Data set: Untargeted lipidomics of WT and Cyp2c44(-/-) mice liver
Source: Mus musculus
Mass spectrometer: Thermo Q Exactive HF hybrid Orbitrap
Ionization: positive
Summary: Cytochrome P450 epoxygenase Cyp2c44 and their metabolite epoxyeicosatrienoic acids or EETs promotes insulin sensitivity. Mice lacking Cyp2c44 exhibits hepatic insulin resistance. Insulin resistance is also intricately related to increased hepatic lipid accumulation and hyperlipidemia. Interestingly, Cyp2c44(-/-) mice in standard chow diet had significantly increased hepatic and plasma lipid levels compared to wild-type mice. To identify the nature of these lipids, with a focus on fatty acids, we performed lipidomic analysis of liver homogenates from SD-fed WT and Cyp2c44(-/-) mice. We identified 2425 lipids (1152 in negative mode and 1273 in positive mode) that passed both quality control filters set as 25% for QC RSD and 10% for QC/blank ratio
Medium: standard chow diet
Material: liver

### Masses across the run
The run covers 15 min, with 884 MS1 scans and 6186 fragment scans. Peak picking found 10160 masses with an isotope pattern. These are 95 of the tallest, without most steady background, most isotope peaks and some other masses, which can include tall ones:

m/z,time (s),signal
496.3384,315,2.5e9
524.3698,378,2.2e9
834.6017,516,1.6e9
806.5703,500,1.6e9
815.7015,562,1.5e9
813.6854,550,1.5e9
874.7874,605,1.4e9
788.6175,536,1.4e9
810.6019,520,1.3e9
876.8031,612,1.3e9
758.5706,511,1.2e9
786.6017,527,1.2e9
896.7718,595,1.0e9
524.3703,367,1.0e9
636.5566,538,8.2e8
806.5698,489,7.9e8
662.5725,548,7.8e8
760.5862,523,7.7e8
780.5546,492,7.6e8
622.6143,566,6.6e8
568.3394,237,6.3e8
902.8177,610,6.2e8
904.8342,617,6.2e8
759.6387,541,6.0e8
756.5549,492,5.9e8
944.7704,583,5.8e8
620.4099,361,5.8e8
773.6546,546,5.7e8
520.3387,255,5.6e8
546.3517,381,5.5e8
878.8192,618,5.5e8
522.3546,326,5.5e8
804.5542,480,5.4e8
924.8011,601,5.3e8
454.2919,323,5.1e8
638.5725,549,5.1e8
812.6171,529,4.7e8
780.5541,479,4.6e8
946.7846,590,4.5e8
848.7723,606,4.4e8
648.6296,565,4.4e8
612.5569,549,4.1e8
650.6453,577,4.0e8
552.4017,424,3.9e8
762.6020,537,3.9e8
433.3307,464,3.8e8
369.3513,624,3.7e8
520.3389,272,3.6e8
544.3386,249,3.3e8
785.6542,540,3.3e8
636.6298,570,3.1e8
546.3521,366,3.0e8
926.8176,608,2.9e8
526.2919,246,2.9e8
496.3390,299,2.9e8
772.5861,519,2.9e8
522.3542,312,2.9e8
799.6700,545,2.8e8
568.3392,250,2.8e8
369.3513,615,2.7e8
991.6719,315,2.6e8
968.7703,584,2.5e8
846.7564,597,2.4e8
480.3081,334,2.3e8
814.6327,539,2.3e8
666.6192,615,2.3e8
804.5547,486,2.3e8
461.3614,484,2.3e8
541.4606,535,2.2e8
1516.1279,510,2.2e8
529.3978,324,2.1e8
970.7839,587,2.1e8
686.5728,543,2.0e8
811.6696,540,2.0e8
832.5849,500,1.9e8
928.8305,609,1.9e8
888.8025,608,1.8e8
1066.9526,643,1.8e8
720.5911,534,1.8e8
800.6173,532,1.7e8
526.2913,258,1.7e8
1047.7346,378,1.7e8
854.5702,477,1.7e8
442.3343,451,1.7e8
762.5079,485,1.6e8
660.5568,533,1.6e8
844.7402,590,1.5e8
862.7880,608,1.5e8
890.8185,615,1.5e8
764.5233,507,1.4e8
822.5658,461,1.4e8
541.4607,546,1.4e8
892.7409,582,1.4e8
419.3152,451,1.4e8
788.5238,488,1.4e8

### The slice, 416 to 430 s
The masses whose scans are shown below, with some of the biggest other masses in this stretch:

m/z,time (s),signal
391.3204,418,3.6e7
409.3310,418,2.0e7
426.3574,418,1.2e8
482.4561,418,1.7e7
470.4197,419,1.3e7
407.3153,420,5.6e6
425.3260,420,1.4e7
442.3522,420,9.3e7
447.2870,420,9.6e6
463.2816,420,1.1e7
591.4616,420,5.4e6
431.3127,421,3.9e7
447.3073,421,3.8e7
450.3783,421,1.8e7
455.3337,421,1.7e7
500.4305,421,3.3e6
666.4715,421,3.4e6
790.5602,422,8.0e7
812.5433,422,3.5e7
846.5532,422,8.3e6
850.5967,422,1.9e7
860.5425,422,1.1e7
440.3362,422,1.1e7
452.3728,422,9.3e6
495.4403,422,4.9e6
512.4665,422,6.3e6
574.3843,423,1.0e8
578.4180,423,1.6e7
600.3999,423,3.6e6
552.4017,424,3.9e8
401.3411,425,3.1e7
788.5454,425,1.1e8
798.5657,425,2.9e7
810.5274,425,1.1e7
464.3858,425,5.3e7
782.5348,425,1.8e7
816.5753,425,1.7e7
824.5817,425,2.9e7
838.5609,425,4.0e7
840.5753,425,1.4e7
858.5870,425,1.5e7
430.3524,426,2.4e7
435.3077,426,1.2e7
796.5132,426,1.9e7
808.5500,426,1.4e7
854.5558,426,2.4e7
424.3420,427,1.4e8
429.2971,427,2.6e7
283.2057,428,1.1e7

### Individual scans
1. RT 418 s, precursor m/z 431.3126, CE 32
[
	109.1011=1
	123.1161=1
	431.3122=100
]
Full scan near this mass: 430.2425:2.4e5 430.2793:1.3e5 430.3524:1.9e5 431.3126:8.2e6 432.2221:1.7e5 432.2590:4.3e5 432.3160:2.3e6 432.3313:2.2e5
C25H44NaO4+; most likely C25H44O4 as [M+Na]+. No structure assigned. This ion alone may not settle the call.

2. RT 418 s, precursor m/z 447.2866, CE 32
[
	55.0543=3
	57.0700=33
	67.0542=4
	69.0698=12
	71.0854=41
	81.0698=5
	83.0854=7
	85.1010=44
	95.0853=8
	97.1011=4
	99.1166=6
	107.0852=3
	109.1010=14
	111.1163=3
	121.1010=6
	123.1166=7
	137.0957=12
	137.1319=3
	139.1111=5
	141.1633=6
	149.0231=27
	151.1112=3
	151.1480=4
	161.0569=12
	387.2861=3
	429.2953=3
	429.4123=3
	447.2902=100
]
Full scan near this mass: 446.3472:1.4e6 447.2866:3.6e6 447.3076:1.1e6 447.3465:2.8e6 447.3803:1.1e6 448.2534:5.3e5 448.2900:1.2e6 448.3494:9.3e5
Appears at about the same time as scan 1, and together they fit one molecule, C25H44O4, as [M+Na]+ there and [M+K]+ here. Going by this scan only: Low-mass fragments fit 109.1010 C8H13+, 85.1010 C6H13+, 71.0854 C5H11+, 69.0698 C5H9+, 57.0700 C4H9+. Tentative formulas, best first: C25H39N2O5+, score 0.16; C30H39O3+, score 0.11. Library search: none. The spectrum may be mixed.

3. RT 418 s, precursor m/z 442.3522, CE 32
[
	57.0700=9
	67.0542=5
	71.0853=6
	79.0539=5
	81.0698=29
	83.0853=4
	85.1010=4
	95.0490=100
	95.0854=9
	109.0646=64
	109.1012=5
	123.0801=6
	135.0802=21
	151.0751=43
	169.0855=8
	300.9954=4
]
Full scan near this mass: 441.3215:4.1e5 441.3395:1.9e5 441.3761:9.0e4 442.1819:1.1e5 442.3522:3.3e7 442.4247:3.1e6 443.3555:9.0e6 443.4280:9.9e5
C25H48NO5+; most likely C25H44O5 as [M+NH4]+. No structure assigned.

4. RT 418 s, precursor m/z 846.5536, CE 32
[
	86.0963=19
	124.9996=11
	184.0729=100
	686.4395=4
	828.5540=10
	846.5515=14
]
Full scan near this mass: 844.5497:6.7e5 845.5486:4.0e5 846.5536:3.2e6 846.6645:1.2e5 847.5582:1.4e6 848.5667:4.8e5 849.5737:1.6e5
Tentatively the lipid PC 36:4;O4 (C44H80NO12P, [M+H]+).

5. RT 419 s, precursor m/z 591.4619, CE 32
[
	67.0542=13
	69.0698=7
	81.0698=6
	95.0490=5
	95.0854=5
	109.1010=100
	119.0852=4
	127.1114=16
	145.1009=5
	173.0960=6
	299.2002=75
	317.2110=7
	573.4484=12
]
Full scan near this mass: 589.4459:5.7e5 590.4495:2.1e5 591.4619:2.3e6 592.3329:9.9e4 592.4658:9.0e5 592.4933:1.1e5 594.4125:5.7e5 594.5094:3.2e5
Composition C36H63O6+; not identified further.

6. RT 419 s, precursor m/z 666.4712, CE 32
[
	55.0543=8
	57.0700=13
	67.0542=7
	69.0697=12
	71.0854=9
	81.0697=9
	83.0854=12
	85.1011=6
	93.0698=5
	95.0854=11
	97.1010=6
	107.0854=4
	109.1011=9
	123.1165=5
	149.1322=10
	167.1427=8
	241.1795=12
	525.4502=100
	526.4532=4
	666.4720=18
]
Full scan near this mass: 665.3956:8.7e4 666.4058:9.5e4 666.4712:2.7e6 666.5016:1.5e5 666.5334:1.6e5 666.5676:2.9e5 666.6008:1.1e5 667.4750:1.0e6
Composition C34H69NO9P+; not identified further. Class: Glycerophospholipids.

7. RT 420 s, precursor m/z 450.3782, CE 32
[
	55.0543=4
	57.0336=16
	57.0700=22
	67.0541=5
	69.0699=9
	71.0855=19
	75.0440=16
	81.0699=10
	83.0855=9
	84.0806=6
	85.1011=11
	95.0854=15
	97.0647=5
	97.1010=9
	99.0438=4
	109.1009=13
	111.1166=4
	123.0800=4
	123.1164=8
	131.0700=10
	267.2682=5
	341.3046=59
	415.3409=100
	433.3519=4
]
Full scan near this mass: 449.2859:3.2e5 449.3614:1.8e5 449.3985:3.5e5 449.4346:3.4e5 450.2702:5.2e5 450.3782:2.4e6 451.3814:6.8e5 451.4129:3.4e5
Mass differences fit H2O + NH3 to 415.3409. [M+NH4]+ of C24H48O6; a weak lead is 3-(2,3-Dihydroxypropoxy)-2-hydroxypropyl stearate, CCCCCCCCCCCCCCCCCC(=O)OCC(O)COCC(O)CO or something close to it. Class: Glycerolipids.

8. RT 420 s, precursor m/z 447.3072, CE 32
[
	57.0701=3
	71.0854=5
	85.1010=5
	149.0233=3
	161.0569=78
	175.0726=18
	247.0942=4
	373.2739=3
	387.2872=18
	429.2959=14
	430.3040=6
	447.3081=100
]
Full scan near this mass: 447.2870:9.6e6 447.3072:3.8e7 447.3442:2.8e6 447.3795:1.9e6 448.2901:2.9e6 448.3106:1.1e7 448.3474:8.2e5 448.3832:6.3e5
Appears at about the same time as scan 3, and together they fit one molecule, C25H44O5, as [M+NH4]+ there and [M+Na]+ here. That would make the ion C25H44NaO5+.

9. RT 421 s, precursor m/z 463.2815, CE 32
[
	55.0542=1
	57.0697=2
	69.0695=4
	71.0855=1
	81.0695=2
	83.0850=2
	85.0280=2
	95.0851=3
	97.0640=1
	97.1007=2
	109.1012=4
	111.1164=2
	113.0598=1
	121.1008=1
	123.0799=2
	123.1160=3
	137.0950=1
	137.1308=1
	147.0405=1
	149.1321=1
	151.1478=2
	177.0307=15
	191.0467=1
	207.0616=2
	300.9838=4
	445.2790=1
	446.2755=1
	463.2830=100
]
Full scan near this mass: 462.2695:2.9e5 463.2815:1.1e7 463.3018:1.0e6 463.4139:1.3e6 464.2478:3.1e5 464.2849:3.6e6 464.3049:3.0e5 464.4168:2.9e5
Appears at about the same time as scan 3, and the two masses fit one molecule, C25H44O5, as [M+NH4]+ there and [M+K]+ here. So this ion is probably C25H44KO5+.

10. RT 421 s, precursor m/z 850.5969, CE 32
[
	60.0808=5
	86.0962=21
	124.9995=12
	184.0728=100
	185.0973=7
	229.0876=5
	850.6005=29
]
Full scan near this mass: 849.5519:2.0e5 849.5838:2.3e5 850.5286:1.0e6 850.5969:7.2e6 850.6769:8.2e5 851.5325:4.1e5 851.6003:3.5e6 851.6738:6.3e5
Tentatively the lipid PC 40:6;O (C48H84NO9P, [M+H]+).

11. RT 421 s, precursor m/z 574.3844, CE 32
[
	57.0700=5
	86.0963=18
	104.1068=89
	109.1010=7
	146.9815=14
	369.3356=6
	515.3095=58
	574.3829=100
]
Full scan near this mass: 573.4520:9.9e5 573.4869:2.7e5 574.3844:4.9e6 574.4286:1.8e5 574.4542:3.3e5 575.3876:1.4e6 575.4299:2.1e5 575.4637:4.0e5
C28H58NNaO7P+; most likely C28H58NO7P as [M+Na]+. No structure assigned. Class: Glycerophospholipids.

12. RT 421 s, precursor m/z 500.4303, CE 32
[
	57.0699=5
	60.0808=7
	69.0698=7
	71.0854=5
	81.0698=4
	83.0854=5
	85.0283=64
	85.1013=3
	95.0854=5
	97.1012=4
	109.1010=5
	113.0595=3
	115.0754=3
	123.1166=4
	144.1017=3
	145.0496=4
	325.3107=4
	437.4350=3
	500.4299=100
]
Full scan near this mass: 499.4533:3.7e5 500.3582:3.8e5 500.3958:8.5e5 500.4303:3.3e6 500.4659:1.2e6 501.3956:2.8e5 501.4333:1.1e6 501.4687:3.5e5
Lipid: CAR 22:0;O (C29H57NO5, [M+H]+). Only the carbons, unsaturation and extra oxygens of the chain are known.

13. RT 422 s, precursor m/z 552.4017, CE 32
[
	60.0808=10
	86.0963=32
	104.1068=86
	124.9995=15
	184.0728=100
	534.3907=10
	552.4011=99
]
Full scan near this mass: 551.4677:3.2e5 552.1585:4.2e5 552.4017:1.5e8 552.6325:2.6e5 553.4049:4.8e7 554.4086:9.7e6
Appears at about the same time as scan 11, and the two masses fit one molecule, C28H58NO7P, as [M+Na]+ there and [M+H]+ here. Lipid: LPC 20:0 (C28H58NO7P, [M+H]+). Branching and the place of the chain on the backbone are not determined.

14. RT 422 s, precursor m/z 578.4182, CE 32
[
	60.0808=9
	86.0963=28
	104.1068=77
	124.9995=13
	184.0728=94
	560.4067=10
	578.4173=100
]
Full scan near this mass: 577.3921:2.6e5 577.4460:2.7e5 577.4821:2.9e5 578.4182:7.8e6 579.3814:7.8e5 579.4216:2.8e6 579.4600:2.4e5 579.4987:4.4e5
Fragments are those of a lysophosphatidylcholine. Mass fits LPC 22:1, C30H60NO7P, as [M+H]+.

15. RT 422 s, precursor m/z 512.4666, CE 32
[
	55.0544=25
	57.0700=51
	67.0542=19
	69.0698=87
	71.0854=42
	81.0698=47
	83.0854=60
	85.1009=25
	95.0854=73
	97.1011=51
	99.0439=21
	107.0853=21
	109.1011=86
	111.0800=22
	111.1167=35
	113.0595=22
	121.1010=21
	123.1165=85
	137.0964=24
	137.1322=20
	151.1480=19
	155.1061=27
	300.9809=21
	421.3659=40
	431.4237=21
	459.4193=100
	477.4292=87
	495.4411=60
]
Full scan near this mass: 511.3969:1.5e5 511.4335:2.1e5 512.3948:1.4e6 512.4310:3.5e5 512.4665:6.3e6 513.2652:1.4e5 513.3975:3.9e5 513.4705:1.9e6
Composition C31H62NO4+; not identified further.

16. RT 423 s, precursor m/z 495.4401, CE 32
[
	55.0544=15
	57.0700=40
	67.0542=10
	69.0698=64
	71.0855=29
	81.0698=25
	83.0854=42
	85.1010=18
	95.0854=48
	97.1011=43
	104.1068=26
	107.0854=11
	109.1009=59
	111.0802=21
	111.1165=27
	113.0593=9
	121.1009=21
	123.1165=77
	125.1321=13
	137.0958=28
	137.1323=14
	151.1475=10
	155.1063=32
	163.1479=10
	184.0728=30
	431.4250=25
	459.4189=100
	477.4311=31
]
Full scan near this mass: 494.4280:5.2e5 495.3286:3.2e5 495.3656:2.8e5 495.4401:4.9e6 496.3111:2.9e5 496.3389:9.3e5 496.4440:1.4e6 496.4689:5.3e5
Appears at about the same time as scan 15, whose fragments include this mass, so it may be a piece broken off in the ion source. From this scan alone: Tentative composition C31H59O4+. This ion alone may not settle the call.

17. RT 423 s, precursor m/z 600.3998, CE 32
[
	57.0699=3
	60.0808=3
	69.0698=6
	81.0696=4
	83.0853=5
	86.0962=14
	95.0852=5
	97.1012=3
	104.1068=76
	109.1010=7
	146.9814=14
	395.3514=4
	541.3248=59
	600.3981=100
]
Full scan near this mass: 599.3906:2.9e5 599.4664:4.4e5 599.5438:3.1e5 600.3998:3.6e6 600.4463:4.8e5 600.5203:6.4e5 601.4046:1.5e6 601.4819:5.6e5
Elutes with scan 14, and the two masses fit one molecule, C30H60NO7P, as [M+H]+ there and [M+Na]+ here. [M+Na]+ of LPC 22:1, C30H60NO7P.

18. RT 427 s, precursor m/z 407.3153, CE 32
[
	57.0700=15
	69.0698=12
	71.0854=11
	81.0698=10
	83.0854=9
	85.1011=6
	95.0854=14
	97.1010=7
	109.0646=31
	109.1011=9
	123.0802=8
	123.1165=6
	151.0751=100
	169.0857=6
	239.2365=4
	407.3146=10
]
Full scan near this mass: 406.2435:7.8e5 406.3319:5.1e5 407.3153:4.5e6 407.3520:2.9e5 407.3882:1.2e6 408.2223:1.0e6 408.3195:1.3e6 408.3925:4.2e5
Appears at about the same time as scan 3, and the two masses fit one molecule, C25H44O5, as [M+NH4]+ there and [M+H-H2O]+ here. So this ion is probably C25H43O4+.

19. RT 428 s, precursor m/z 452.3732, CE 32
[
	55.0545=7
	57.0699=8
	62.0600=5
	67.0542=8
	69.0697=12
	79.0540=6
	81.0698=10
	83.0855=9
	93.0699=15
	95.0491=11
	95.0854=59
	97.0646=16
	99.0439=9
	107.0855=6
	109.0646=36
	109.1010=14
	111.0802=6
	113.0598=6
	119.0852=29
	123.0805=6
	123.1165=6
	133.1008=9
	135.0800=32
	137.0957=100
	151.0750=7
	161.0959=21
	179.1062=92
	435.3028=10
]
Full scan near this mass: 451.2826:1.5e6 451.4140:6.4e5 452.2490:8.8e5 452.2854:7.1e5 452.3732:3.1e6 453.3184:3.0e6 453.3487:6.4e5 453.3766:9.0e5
C27H50NO4+; most likely C27H46O4 as [M+NH4]+. No structure assigned.

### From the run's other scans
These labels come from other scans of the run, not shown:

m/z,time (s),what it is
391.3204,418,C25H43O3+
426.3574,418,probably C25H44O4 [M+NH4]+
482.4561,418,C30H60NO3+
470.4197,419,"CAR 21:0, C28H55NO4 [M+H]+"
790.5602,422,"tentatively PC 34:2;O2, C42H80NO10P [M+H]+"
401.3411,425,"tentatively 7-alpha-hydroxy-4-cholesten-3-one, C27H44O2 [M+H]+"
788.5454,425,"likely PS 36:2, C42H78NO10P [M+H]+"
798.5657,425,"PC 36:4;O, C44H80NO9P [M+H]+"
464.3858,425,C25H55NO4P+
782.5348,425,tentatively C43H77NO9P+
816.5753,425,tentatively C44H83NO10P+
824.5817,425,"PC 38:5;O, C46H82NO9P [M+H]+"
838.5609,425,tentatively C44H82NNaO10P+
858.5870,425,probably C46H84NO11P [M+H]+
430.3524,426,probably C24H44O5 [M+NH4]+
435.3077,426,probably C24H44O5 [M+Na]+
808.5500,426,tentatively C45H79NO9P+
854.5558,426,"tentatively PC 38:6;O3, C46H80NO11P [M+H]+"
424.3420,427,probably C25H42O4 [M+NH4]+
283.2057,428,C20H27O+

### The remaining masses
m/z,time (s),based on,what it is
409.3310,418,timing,probably [M+H]+ of the molecule that gives 426.3574 (C25H44O4)
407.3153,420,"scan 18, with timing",probably [M+H-H2O]+ of the molecule that gives 442.3522 (C25H44O5)
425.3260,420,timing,probably [M+H]+ of the molecule that gives 442.3522 (C25H44O5)
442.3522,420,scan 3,probably C25H44O5 [M+NH4]+
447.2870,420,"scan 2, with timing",probably [M+K]+ of the molecule that gives 431.3127 (C25H44O4)
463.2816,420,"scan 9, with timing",probably [M+K]+ of the molecule that gives 442.3522 (C25H44O5)
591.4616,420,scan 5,C36H63O6+
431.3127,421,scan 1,probably C25H44O4 [M+Na]+
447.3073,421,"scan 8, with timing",probably [M+Na]+ of the molecule that gives 442.3522 (C25H44O5)
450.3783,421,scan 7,"tentatively 3-(2,3-Dihydroxypropoxy)-2-hydroxypropyl stearate or an isomer, C24H48O6 [M+NH4]+, usually a lab contaminant"
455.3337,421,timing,"probably [M+Na]+ of the molecule that gives 450.3783 (C24H48O6), usually a lab contaminant"
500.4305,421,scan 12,"CAR 22:0;O, C29H57NO5 [M+H]+"
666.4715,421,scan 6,C34H69NO9P+
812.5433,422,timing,probably [M+Na]+ of the molecule that gives 790.5602 (tentatively PC 34:2;O2)
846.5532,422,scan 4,"tentatively PC 36:4;O4, C44H80NO12P [M+H]+"
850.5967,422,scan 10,"tentatively PC 40:6;O, C48H84NO9P [M+H]+"
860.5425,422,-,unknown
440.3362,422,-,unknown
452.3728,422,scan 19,probably C27H46O4 [M+NH4]+
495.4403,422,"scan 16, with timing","C31H59O4+, probably an in-source fragment of the molecule that gives 512.4665 (C31H62NO4+)"
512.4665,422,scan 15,C31H62NO4+
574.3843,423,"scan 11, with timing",probably [M+Na]+ of the molecule that gives 552.4017 (LPC 20:0)
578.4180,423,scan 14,"LPC 22:1, C30H60NO7P [M+H]+"
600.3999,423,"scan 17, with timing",probably [M+Na]+ of the molecule that gives 578.4180 (LPC 22:1)
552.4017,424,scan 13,"LPC 20:0, C28H58NO7P [M+H]+"
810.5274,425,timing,probably [M+Na]+ of the molecule that gives 788.5454 (likely PS 36:2)
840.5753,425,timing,probably [M+H-H2O]+ of the molecule that gives 858.5870 (C46H84NO11P)
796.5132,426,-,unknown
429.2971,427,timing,probably [M+Na]+ of the molecule that gives 424.3420 (C25H42O4)

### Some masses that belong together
- At 418 s, 2 masses probably come from one molecule, C25H44O4: 426.3574 [M+NH4]+ and 409.3310 [M+H]+.
- At 420 s, 5 masses probably come from one molecule, C25H44O5: 442.3522 [M+NH4]+, 425.3260 [M+H]+, 447.3073 [M+Na]+, 463.2816 [M+K]+ and 407.3153 [M+H-H2O]+.
- At 421 s, 2 masses probably come from one molecule, tentatively 3-(2,3-Dihydroxypropoxy)-2-hydroxypropyl stearate or an isomer (C24H48O6), usually a lab contaminant: 450.3783 [M+NH4]+ and 455.3337 [M+Na]+.
- At 421 s, 2 masses probably come from one molecule, C25H44O4: 431.3127 [M+Na]+ and 447.2870 [M+K]+.
- At 422 s, 2 masses probably come from one molecule, tentatively PC 34:2;O2 (C42H80NO10P): 790.5602 [M+H]+ and 812.5433 [M+Na]+.
- At 423 s, 2 masses probably come from one molecule, LPC 22:1 (C30H60NO7P): 578.4180 [M+H]+ and 600.3999 [M+Na]+.
- At 424 s, 2 masses probably come from one molecule, LPC 20:0 (C28H58NO7P): 552.4017 [M+H]+ and 574.3843 [M+Na]+.
- At 425 s, 2 masses probably come from one molecule, likely PS 36:2 (C42H78NO10P): 788.5454 [M+H]+ and 810.5274 [M+Na]+.
- At 425 s, 2 masses probably come from one molecule, C46H84NO11P: 858.5870 [M+H]+ and 840.5753 [M+H-H2O]+.
- At 427 s, 2 masses probably come from one molecule, C25H42O4: 424.3420 [M+NH4]+ and 429.2971 [M+Na]+.